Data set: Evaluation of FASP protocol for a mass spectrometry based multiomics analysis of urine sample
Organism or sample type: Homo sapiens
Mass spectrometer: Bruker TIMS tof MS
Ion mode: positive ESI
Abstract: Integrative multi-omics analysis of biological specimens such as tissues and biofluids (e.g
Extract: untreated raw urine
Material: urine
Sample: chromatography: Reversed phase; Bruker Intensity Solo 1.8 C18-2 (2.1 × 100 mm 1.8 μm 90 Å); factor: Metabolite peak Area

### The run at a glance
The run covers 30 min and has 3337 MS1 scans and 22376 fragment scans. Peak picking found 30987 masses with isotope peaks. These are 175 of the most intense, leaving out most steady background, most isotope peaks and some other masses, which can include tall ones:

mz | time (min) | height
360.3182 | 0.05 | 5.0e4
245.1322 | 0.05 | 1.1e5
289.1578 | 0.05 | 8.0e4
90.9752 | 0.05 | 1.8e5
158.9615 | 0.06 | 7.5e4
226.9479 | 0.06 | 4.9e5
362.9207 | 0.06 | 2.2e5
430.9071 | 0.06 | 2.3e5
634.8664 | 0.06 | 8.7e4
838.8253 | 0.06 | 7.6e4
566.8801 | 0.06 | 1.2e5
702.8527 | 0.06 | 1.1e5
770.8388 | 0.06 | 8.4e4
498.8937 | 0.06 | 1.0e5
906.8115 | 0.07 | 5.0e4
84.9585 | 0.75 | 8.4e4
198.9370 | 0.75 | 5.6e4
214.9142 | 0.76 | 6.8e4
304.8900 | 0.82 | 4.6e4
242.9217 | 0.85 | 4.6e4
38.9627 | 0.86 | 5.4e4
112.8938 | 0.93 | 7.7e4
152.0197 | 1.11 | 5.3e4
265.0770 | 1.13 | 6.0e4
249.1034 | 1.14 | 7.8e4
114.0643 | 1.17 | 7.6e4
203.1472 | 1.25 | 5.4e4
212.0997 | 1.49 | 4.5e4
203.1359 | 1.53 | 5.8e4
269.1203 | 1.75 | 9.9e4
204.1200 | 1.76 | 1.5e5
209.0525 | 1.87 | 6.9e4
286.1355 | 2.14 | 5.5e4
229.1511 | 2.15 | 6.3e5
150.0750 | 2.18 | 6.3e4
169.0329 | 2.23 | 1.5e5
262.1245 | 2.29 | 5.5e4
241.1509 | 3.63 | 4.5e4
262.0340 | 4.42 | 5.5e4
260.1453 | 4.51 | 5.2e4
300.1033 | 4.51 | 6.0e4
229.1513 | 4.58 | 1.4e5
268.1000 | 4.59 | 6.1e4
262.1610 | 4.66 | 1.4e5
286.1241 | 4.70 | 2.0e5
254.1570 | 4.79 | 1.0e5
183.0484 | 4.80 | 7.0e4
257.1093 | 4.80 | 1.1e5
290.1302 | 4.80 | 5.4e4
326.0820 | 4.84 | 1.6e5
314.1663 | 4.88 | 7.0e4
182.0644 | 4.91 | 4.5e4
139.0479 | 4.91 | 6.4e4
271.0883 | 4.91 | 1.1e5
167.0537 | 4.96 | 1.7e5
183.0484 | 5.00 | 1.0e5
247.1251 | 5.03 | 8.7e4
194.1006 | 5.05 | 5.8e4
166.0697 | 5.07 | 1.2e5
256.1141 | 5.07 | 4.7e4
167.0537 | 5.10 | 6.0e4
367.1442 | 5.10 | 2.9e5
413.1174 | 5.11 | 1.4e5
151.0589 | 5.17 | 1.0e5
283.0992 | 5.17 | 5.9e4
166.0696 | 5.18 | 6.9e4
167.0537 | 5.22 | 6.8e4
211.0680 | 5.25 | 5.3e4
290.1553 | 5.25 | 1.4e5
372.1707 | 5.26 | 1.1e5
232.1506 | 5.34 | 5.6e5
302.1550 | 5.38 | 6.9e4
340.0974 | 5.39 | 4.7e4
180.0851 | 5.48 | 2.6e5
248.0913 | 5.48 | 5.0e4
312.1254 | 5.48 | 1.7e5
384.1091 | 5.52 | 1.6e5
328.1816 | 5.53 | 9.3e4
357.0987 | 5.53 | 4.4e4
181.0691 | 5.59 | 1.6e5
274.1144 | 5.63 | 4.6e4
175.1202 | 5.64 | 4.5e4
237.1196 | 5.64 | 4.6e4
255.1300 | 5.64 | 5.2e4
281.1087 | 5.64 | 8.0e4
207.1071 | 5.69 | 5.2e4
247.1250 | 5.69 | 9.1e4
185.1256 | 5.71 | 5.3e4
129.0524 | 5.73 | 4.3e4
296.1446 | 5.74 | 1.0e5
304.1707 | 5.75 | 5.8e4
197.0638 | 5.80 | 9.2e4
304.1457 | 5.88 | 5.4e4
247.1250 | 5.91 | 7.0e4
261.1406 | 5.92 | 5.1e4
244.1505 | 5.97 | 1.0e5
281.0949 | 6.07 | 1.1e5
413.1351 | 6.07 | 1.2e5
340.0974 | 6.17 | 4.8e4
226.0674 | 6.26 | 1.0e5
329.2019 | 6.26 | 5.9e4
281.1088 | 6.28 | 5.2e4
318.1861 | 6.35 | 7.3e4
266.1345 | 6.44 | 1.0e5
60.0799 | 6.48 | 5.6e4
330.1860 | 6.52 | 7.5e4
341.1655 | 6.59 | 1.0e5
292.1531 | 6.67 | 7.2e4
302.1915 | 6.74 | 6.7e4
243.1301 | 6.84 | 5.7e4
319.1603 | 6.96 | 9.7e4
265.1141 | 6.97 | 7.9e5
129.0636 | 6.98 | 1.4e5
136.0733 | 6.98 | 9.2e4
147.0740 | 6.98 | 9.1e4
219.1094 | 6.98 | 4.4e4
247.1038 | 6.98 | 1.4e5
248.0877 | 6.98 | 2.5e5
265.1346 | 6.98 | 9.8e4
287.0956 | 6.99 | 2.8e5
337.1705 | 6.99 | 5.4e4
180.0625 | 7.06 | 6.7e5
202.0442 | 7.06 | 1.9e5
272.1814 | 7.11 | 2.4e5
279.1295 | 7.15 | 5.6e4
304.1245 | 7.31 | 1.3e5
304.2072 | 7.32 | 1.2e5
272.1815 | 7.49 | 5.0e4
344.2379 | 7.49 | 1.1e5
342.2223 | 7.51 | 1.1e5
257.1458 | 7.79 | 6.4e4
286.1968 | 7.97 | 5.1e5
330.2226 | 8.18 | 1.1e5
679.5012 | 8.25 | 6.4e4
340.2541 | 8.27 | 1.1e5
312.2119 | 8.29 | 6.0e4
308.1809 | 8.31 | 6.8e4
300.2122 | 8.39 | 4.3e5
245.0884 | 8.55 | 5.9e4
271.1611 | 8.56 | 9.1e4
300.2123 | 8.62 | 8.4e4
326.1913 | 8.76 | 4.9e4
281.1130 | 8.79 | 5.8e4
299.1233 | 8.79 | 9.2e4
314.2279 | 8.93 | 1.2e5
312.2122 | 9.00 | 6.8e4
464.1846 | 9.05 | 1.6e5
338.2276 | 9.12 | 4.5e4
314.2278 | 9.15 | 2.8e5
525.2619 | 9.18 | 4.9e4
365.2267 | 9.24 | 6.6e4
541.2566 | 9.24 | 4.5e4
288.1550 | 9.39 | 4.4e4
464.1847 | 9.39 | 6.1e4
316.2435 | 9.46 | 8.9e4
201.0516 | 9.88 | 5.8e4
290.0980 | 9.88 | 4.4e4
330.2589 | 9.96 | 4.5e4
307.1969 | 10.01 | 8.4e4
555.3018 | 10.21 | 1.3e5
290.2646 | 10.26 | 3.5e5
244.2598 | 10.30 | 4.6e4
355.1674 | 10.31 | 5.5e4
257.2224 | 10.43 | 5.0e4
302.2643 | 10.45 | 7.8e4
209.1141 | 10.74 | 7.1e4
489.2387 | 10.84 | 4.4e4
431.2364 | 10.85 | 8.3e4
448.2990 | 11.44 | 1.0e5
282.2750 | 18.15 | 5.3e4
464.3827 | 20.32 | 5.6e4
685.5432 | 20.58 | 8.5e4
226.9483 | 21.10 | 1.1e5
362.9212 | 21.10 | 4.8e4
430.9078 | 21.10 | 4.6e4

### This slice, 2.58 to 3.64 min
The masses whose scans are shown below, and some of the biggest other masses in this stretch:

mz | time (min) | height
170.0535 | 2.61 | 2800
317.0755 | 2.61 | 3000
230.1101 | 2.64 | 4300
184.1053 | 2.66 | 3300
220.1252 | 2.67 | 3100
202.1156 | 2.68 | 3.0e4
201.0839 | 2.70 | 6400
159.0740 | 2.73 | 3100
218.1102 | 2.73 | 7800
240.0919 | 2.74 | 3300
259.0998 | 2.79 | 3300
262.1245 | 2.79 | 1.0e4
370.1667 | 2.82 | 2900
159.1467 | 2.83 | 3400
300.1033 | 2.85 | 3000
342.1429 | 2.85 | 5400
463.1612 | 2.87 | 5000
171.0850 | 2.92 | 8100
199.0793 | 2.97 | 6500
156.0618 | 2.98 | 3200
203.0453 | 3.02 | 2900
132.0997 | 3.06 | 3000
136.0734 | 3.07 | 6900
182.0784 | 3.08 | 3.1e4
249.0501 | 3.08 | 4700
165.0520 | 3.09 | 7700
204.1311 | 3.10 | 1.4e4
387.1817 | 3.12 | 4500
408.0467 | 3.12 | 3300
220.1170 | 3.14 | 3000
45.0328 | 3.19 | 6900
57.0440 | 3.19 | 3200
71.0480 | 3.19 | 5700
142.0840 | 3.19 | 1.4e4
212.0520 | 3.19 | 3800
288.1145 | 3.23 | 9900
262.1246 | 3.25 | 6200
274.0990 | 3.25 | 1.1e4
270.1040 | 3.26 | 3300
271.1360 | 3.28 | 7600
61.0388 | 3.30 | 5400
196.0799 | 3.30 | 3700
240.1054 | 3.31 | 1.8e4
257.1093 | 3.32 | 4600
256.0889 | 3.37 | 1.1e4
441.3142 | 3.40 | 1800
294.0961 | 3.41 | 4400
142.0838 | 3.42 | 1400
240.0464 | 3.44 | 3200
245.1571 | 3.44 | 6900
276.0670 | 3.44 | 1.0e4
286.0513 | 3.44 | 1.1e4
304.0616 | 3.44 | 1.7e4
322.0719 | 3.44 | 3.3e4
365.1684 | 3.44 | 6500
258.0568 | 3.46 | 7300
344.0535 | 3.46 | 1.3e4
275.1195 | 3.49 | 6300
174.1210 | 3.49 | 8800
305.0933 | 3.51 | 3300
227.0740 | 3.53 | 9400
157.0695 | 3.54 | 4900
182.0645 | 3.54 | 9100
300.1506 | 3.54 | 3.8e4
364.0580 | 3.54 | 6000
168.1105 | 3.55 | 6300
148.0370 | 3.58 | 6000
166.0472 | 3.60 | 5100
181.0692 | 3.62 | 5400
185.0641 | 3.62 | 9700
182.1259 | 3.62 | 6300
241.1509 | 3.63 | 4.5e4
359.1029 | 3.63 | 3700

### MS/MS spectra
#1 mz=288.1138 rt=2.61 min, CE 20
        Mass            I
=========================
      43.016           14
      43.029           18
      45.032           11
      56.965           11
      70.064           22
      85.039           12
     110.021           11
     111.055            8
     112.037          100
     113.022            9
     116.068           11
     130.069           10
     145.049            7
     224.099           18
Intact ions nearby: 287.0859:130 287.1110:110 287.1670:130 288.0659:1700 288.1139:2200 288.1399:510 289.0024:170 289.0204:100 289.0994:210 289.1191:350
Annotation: Small ions: 116.068 C5H10NO2+, 111.055 C5H7N2O+, 85.039 C3H5N2O+, 70.064 C4H8N+, 45.032 C2H5O+, 43.016 C2H3O+. Possible markers: 70.064 (proline immonium). No confident formula. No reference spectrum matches. The spectrum may be mixed.

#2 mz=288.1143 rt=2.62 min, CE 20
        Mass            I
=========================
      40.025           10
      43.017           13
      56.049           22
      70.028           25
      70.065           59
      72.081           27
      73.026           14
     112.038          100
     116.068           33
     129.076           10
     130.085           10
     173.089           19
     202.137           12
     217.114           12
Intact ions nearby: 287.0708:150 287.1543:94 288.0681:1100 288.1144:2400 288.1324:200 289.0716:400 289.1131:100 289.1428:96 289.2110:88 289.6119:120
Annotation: Small ions: 116.068 C5H10NO2+, 72.081 C4H10N+, 70.065 C4H8N+, 70.028 C3H4NO+, 56.049 C3H6N+, 43.017 C2H3O+. Possible markers: 70.065 (proline immonium). No confident formula. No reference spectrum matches.

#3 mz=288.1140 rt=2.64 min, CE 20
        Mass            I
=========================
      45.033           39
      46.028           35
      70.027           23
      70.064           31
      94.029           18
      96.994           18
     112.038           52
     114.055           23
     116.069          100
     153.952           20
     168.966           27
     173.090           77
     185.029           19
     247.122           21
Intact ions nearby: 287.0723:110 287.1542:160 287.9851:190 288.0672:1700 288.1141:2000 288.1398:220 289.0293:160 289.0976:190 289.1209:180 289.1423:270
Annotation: Small ions: 116.069 C5H10NO2+, 114.055 C5H8NO2+, 70.064 C4H8N+, 70.027 C3H4NO+, 45.033 C2H5O+. Possible markers: 70.064 (proline immonium). No confident formula. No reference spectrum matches. The spectrum may be mixed.

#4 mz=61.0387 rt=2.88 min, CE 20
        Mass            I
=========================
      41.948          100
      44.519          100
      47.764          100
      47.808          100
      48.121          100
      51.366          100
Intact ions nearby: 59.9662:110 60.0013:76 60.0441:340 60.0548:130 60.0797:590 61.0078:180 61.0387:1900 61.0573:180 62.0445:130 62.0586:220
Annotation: Tentative composition CH5N2O+. A better scan would help confirm this. Much of the strong signal is not assigned to this ion.

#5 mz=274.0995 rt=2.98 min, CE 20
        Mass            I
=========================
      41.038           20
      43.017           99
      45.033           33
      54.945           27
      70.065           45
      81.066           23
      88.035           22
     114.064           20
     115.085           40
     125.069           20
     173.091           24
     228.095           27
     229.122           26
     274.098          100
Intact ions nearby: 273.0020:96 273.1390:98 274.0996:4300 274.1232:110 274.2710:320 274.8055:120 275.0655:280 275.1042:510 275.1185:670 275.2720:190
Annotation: Level 4: C14H15N3OS | [M+H]+.
Peak assignments: 274.098 = precursor; 125.069 = C6H9N2O+; 115.085 = C5H11N2O+; 114.064 = C4H8N3O+; 70.065 = C4H8N+; 45.033 = C2H5O+; 43.017 = C2H3O+; 41.038 = C3H5+

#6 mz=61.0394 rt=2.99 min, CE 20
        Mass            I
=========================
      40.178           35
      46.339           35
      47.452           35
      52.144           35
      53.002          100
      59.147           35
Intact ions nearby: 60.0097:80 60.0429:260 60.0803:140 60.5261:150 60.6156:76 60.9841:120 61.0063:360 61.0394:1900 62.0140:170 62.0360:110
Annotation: Tentative composition CH5N2O+. A better scan would help confirm this. Much of the strong signal is not assigned to this ion.

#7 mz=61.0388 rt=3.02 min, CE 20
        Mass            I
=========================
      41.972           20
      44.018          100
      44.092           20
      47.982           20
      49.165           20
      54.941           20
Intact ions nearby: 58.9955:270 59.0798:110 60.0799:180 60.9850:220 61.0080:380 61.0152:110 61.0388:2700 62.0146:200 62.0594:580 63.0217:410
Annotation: Tentative composition CH5N2O+. Much of the strong signal is not assigned to this ion.

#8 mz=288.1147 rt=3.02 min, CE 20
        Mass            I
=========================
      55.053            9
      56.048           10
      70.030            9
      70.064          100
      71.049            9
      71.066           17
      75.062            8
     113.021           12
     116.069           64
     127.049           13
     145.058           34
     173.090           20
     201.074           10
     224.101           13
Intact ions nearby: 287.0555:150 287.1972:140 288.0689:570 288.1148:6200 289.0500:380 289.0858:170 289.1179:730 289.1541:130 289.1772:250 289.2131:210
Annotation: Ion C11H18N3O6+, likely [M+H]+ of C11H17N3O6; structure open. Estimated probability 0.92.
Chance of each structure for C11H17N3O6 [M+H]+: 0.22 Asp-Gly-Pro, NC(CC(=O)O)C(=O)NCC(=O)N1CCCC1C(=O)O; 0.14 NC(CC(=O)NCC(=O)N1CCCC1C(=O)O)C(=O)O (in silico); 0.64 not listed
Peak assignments: 224.101 = C10H14N3O3+ (loss of CH2O2 + H2O); 201.074 = C9H13O5+ (loss of C2H5N3O); 173.090 = C7H13N2O3+; 145.058 = C5H9N2O3+; 127.049 = C5H7N2O2+; 116.069 = C5H10NO2+; 71.049 = C4H7O+; 70.064 = C4H8N+; 70.030 = C3H4NO+; 56.048 = C3H6N+; 55.053 = C4H7+

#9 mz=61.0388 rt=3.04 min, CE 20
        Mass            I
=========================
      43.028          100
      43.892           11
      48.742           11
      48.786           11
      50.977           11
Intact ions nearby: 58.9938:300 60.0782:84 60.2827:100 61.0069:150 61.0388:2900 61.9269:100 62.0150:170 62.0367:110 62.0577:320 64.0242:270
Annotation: [M+H]+ of CH4N2O; best candidate, uncertain: Urea, NC(N)=O. A better scan would help confirm this. Estimated probability 0.63.
Chance of each structure for CH4N2O [M+H]+: 0.63 Urea, NC(N)=O; 0.37 not listed

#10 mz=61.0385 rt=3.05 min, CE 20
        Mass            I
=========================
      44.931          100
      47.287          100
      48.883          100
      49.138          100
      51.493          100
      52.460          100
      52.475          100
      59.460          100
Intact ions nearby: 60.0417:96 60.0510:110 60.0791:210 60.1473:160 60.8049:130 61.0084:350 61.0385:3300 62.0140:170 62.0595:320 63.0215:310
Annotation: Tentative composition CH5N2O+. A better scan would help confirm this. Much of the strong signal is not assigned to this ion.

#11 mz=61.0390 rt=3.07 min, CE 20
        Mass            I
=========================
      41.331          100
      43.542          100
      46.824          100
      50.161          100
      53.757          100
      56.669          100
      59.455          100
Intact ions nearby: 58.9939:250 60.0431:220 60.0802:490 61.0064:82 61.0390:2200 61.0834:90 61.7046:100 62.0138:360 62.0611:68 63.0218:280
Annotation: Tentative composition CH5N2O+. A better scan would help confirm this.

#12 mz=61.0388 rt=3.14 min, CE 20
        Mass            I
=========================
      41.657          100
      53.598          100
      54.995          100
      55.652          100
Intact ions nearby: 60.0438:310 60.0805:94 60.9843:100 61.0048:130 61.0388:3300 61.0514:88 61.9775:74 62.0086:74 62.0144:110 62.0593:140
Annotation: Ion formula CH5N2O+; adduct and structure open. A better scan would help confirm this. Much of the strong signal is not assigned to this ion.

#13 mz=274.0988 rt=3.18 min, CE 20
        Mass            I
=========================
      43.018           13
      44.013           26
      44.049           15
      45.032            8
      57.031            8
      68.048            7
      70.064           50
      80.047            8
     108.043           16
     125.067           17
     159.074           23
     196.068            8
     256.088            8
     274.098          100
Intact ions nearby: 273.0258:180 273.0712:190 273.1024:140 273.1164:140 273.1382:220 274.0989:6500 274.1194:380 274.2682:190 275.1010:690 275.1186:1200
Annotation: Mass differences fit H2O to 256.088. Small ions: 70.064 C4H8N+, 45.032 C2H5O+, 44.049 C2H6N+, 43.018 C2H3O+. Possible markers: 70.064 (proline immonium). Ranked ion formulas (unconfirmed): C10H16N3O6+, score 0.21. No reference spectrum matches.

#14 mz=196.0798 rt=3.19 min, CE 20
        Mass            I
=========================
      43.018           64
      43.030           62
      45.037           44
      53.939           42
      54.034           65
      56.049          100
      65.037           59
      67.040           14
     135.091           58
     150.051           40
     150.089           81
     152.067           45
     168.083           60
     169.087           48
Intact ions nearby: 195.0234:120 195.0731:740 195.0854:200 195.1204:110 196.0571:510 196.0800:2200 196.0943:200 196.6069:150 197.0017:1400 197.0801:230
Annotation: Tentative composition C7H10N5O2+. A better scan would help confirm this.

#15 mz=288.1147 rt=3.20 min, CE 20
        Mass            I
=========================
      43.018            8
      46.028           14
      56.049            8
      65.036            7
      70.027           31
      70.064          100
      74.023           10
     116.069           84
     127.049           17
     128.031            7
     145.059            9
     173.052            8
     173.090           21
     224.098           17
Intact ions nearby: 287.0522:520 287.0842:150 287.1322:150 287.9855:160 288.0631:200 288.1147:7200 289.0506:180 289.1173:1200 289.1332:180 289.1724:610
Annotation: Ion C11H18N3O6+, likely [M+H]+ of C11H17N3O6; structure open. Estimated probability 0.97.
Chance of each structure for C11H17N3O6 [M+H]+: 0.22 Asp-Gly-Pro, NC(CC(=O)O)C(=O)NCC(=O)N1CCCC1C(=O)O; 0.14 NC(CC(=O)NCC(=O)N1CCCC1C(=O)O)C(=O)O (in silico); 0.64 not listed
Peak assignments: 173.090 = C7H13N2O3+; 145.059 = C5H9N2O3+; 127.049 = C5H7N2O2+; 116.069 = C5H10NO2+; 74.023 = C2H4NO2+; 70.064 = C4H8N+; 70.027 = C3H4NO+; 56.049 = C3H6N+; 46.028 = CH4NO+; 43.018 = C2H3O+

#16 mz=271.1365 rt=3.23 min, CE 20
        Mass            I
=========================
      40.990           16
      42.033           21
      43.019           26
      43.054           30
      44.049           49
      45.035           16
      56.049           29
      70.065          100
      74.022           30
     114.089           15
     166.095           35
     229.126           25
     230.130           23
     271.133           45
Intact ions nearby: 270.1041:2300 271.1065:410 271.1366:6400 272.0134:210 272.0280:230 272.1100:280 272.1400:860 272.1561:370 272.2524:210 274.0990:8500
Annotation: Tentative composition C11H19N4O4+. A better scan would help confirm this. Estimated probability 0.75.
Peak assignments: 229.126 = C9H17N4O3+ (loss of C2H2O); 166.095 = C8H12N3O+; 70.065 = C4H8N+; 56.049 = C3H6N+; 45.035 = C2H5O+; 44.049 = C2H6N+; 43.054 = C3H7+; 43.019 = C2H3O+; 42.033 = C2H4N+

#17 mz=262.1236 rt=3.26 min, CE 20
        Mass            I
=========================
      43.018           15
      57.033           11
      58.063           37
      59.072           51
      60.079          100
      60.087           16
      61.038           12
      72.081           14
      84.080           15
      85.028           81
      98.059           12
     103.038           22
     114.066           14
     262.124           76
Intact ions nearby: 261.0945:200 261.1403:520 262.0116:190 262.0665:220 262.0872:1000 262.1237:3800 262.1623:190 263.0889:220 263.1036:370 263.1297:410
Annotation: Ion C11H20NO6+, likely [M+H]+ of C11H19NO6; structure open. A better scan would help confirm this. Estimated probability 0.72.
Peak assignments: 262.124 = precursor; 103.038 = C4H7O3+; 98.059 = C5H8NO+; 85.028 = C4H5O2+; 84.080 = C5H10N+; 72.081 = C4H10N+; 60.079 = C3H10N+; 58.063 = C3H8N+; 57.033 = C3H5O+; 43.018 = C2H3O+

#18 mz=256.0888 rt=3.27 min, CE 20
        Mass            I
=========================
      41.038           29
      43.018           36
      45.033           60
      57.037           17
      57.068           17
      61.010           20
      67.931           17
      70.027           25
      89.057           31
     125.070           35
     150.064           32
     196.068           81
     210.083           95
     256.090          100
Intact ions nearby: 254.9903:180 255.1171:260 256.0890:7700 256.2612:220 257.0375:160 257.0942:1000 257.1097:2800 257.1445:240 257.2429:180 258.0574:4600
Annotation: Mass differences fit CH2O2 to 210.083, C2H4O2 to 196.068. Small ions: 70.027 C3H4NO+, 57.068 C4H9+, 45.033 C2H5O+, 43.018 C2H3O+, 41.038 C3H5+. No confident formula. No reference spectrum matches.

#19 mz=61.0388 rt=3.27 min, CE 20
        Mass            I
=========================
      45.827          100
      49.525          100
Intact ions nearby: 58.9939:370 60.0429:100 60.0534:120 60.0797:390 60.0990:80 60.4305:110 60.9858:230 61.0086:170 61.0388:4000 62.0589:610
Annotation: Ion formula CH5N2O+; adduct and structure open. A better scan would help confirm this. Much of the strong signal is not assigned to this ion.

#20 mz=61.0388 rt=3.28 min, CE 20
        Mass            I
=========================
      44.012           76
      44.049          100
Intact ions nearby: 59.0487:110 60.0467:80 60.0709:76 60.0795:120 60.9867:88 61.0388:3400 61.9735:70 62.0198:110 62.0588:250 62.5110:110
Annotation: Ion formula CH5N2O+; adduct and structure open. Much of the strong signal is not assigned to this ion.

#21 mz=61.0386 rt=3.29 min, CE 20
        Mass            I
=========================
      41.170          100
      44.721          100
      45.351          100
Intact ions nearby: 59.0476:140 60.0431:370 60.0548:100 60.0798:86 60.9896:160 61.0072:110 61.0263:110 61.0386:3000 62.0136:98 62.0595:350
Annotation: Ion formula CH5N2O+; adduct and structure open. A better scan would help confirm this. Much of the strong signal is not assigned to this ion.

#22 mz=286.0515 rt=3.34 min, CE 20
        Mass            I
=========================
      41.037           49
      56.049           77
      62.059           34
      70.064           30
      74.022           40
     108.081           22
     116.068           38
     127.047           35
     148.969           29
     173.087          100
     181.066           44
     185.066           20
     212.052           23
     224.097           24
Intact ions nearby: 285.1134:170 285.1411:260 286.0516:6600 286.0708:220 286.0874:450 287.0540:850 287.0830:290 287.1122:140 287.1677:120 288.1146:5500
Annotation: Mass differences fit C2H2O3 to 212.052. Small ions: 116.068 C5H10NO2+, 108.081 C7H10N+, 74.022 C2H4NO2+, 70.064 C4H8N+, 62.059 C2H8NO+, 56.049 C3H6N+, 41.037 C3H5+. Possible markers: 70.064 (proline immonium). No confident formula. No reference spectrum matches.

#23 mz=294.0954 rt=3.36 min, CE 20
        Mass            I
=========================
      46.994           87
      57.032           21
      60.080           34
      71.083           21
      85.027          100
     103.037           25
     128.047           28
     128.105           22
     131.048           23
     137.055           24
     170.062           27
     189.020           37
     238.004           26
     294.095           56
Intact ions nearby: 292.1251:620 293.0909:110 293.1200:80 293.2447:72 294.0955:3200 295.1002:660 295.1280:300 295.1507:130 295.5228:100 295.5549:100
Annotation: Small ions: 103.037 C4H7O3+, 71.083 C5H11+, 60.080 C3H10N+, 57.032 C3H5O+. No confident formula. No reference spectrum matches.

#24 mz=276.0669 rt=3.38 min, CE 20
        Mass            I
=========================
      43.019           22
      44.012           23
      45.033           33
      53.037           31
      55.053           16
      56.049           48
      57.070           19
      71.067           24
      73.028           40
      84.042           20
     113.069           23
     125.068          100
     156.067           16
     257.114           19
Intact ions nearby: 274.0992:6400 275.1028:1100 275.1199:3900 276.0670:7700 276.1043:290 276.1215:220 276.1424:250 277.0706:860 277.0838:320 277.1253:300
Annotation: Small ions: 73.028 C3H5O2+, 57.070 C4H9+, 56.049 C3H6N+, 55.053 C4H7+, 45.033 C2H5O+, 43.019 C2H3O+. No confident formula. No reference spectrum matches.

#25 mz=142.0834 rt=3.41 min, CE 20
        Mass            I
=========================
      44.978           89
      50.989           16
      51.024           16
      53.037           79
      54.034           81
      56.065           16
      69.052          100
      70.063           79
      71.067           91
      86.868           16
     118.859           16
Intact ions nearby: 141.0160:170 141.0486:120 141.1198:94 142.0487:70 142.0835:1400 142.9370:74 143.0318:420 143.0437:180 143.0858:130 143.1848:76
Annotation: No confident formula. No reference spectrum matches.

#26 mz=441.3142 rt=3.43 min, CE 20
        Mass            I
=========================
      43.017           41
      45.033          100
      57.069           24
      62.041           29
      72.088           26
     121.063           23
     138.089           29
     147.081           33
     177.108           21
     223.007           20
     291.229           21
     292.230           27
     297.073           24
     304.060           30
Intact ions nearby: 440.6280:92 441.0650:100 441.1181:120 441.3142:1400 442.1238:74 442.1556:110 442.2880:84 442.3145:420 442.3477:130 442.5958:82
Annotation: Small ions: 57.069 C4H9+, 45.033 C2H5O+, 43.017 C2H3O+. No confident formula. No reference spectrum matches.

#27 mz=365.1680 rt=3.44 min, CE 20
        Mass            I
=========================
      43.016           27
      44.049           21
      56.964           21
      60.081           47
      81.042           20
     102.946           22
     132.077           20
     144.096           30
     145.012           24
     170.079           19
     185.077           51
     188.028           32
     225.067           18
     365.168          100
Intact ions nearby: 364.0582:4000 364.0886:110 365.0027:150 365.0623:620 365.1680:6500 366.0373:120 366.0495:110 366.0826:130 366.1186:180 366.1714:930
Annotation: Small ions: 60.081 C3H10N+, 44.049 C2H6N+, 43.016 C2H3O+. No confident formula. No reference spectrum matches.

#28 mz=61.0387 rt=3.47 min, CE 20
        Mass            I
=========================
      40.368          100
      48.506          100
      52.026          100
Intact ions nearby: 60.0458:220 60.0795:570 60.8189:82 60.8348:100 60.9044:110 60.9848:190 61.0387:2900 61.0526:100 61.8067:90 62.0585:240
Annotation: Ion formula CH5N2O+; adduct and structure open. A better scan would help confirm this. Much of the strong signal is not assigned to this ion.

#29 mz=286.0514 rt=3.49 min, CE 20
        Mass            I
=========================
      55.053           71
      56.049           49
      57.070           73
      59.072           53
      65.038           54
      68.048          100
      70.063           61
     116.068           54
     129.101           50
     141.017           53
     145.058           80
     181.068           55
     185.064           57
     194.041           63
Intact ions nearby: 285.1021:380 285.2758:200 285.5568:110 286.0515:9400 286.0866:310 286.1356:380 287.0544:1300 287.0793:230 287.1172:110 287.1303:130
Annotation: Small ions: 116.068 C5H10NO2+, 57.070 C4H9+, 56.049 C3H6N+, 55.053 C4H7+. No confident formula. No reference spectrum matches.

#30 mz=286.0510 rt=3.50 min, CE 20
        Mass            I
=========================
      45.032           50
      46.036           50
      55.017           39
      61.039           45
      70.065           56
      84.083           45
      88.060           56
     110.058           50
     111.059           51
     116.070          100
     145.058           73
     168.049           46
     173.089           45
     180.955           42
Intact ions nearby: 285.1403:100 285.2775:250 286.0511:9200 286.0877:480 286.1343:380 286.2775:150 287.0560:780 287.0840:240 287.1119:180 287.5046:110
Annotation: Small ions: 116.070 C5H10NO2+, 70.065 C4H8N+, 55.017 C3H3O+, 45.032 C2H5O+. Possible markers: 70.065 (proline immonium). No confident formula. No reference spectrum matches.

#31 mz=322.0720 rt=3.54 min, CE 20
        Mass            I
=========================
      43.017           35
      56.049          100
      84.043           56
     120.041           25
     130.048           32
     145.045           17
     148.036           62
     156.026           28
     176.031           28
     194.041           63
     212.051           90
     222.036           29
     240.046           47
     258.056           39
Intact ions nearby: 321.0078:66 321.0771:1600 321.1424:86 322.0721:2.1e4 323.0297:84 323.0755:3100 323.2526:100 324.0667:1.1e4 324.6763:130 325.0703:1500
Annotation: Ion C11H16NO10+, likely [M+H]+ of C11H15NO10; structure open. Estimated probability 0.98. Likely class: Carboxylic acids and derivatives.
Chance of each structure for C11H15NO10 [M+H]+: 0.10 O=C(O)CCC(NC(=O)CC(O)(CC(=O)O)C(=O)O)C(=O)O; 0.07 O=C(O)CCC(NC(=O)C(O)(CC(=O)O)CC(=O)O)C(=O)O; 0.83 not listed
Peak assignments: 176.031 = C9H6NO3+; 130.048 = C5H8NO3+; 84.043 = C4H6NO+; 56.049 = C3H6N+; 43.017 = C2H3O+

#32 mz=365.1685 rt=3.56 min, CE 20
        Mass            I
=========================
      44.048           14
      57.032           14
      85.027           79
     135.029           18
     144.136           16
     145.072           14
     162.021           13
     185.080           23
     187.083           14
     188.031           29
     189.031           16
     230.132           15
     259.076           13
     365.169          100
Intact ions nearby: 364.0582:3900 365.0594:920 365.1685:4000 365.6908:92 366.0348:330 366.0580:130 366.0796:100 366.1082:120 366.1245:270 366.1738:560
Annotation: Small ions: 57.032 C3H5O+, 44.048 C2H6N+. No confident formula. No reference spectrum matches.

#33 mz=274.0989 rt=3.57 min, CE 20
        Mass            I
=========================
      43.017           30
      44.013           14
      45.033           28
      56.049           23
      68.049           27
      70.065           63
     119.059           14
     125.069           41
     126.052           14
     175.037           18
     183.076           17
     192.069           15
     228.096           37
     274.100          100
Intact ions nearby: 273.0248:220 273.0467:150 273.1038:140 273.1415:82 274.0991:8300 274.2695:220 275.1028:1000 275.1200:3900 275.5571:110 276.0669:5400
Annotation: Tentative composition C10H16N3O6+. A better scan would help confirm this. Estimated probability 0.56.
Peak assignments: 274.100 = precursor; 228.096 = C9H14N3O4+ (loss of CH2O2); 183.076 = C8H11N2O3+ (loss of C2H5NO3); 125.069 = C6H9N2O+; 119.059 = C7H7N2+; 70.065 = C4H8N+; 68.049 = C4H6N+; 56.049 = C3H6N+; 45.033 = C2H5O+; 44.013 = CH2NO+; 43.017 = C2H3O+

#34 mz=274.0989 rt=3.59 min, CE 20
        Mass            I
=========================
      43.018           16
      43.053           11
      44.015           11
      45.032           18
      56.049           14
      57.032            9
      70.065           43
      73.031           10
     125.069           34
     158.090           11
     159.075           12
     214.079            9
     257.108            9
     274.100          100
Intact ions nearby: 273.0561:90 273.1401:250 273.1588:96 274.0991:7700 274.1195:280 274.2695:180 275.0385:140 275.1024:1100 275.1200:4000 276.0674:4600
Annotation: Tentative composition C10H16N3O6+. A better scan would help confirm this. Estimated probability 0.67.
Peak assignments: 274.100 = precursor; 214.079 = C8H12N3O4+ (loss of C2H4O2); 159.075 = C6H11N2O3+; 158.090 = C6H12N3O2+; 125.069 = C6H9N2O+; 70.065 = C4H8N+; 56.049 = C3H6N+; 45.032 = C2H5O+; 44.015 = CH2NO+; 43.053 = C3H7+; 43.018 = C2H3O+

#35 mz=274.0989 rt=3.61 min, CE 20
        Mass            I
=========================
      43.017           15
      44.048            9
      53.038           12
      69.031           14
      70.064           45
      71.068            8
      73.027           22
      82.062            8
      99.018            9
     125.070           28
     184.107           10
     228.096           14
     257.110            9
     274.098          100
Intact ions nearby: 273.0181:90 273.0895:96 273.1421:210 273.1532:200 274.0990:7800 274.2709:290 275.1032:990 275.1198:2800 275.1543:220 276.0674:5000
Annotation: Mass differences fit CH2O2 to 228.096. Small ions: 73.027 C3H5O2+, 70.064 C4H8N+, 44.048 C2H6N+, 43.017 C2H3O+. Possible markers: 70.064 (proline immonium). Ranked ion formulas (unconfirmed): C10H16N3O6+, score 0.19. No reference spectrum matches.

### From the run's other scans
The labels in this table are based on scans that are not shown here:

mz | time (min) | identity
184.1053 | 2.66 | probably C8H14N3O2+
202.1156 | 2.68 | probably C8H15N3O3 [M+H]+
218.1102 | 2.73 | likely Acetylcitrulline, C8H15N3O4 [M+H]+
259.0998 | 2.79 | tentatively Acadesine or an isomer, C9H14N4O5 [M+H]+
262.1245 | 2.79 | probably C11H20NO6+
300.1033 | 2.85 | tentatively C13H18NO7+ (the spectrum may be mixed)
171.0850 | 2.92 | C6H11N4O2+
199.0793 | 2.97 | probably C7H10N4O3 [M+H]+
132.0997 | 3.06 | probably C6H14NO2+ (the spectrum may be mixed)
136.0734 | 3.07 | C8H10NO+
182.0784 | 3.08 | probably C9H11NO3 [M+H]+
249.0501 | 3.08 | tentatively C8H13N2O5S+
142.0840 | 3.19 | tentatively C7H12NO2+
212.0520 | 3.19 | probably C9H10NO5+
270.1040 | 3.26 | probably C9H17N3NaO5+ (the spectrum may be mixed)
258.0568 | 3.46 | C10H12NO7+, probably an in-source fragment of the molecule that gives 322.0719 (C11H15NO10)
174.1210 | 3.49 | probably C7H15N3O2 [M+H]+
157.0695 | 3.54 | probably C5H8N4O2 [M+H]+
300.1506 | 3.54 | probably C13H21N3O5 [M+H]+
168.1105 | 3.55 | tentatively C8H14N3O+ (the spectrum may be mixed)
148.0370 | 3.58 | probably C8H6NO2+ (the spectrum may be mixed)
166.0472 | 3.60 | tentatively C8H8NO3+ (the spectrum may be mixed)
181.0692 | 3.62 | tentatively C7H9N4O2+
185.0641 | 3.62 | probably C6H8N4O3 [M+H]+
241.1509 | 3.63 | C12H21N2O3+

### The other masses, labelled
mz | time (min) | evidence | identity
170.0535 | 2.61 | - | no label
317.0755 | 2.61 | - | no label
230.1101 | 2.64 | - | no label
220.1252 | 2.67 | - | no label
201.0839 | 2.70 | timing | probably [M+H-NH3]+ of the molecule that gives 218.1102 (likely Acetylcitrulline)
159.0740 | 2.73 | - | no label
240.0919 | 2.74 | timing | probably [M+Na]+ of the molecule that gives 218.1102 (likely Acetylcitrulline)
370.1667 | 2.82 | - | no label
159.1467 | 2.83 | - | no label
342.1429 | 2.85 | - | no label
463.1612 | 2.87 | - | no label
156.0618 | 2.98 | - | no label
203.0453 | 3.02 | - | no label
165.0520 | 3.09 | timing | probably [M+H-NH3]+ of the molecule that gives 182.0784 (C9H11NO3)
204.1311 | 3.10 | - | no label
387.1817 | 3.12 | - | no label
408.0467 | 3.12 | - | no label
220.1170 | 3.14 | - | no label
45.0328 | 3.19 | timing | probably an in-source fragment of the molecule that gives 274.0990 (C14H15N3OS)
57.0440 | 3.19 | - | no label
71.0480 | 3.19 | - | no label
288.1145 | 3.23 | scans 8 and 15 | probably C11H17N3O6 [M+H]+
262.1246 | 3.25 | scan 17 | probably C11H19NO6 [M+H]+
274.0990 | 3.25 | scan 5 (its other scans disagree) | probably C14H15N3OS [M+H]+
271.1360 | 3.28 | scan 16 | tentatively C11H19N4O4+
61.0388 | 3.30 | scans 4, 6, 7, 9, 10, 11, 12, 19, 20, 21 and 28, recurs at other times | tentatively Urea, CH4N2O [M+H]+ (perhaps background, or a peak's tail)
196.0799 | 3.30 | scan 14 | tentatively C7H10N5O2+
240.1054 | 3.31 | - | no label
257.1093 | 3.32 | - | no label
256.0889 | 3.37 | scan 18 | no label
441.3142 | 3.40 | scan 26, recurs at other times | no label (perhaps background, or a peak's tail)
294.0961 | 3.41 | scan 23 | no label
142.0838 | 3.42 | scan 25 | no label
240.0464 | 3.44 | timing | probably an in-source fragment of the molecule that gives 322.0719 (C11H15NO10)
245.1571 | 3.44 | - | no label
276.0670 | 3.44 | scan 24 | no label
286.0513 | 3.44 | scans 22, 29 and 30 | no label
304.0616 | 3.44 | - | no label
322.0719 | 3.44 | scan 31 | probably C11H15NO10 [M+H]+
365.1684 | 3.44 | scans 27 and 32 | no label
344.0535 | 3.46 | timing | probably [M+Na]+ of the molecule that gives 322.0719 (C11H15NO10)
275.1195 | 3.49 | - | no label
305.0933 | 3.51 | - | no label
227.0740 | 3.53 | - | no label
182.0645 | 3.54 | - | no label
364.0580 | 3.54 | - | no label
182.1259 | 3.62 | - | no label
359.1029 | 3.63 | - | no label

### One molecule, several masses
- At 2.73 min, 3 masses probably come from one molecule, likely Acetylcitrulline (C8H15N3O4): 218.1102 [M+H]+, 240.0919 [M+Na]+ and 201.0839 [M+H-NH3]+.
- At 3.08 min, 2 masses probably come from one molecule, C9H11NO3: 182.0784 [M+H]+ and 165.0520 [M+H-NH3]+.
- At 3.25 min, 2 masses probably come from one molecule, C14H15N3OS: 274.0990 [M+H]+ and 45.0328 fragment.
- At 3.44 min, 4 masses probably come from one molecule, C11H15NO10: 322.0719 [M+H]+, 344.0535 [M+Na]+, 240.0464 fragment and 258.0568 fragment.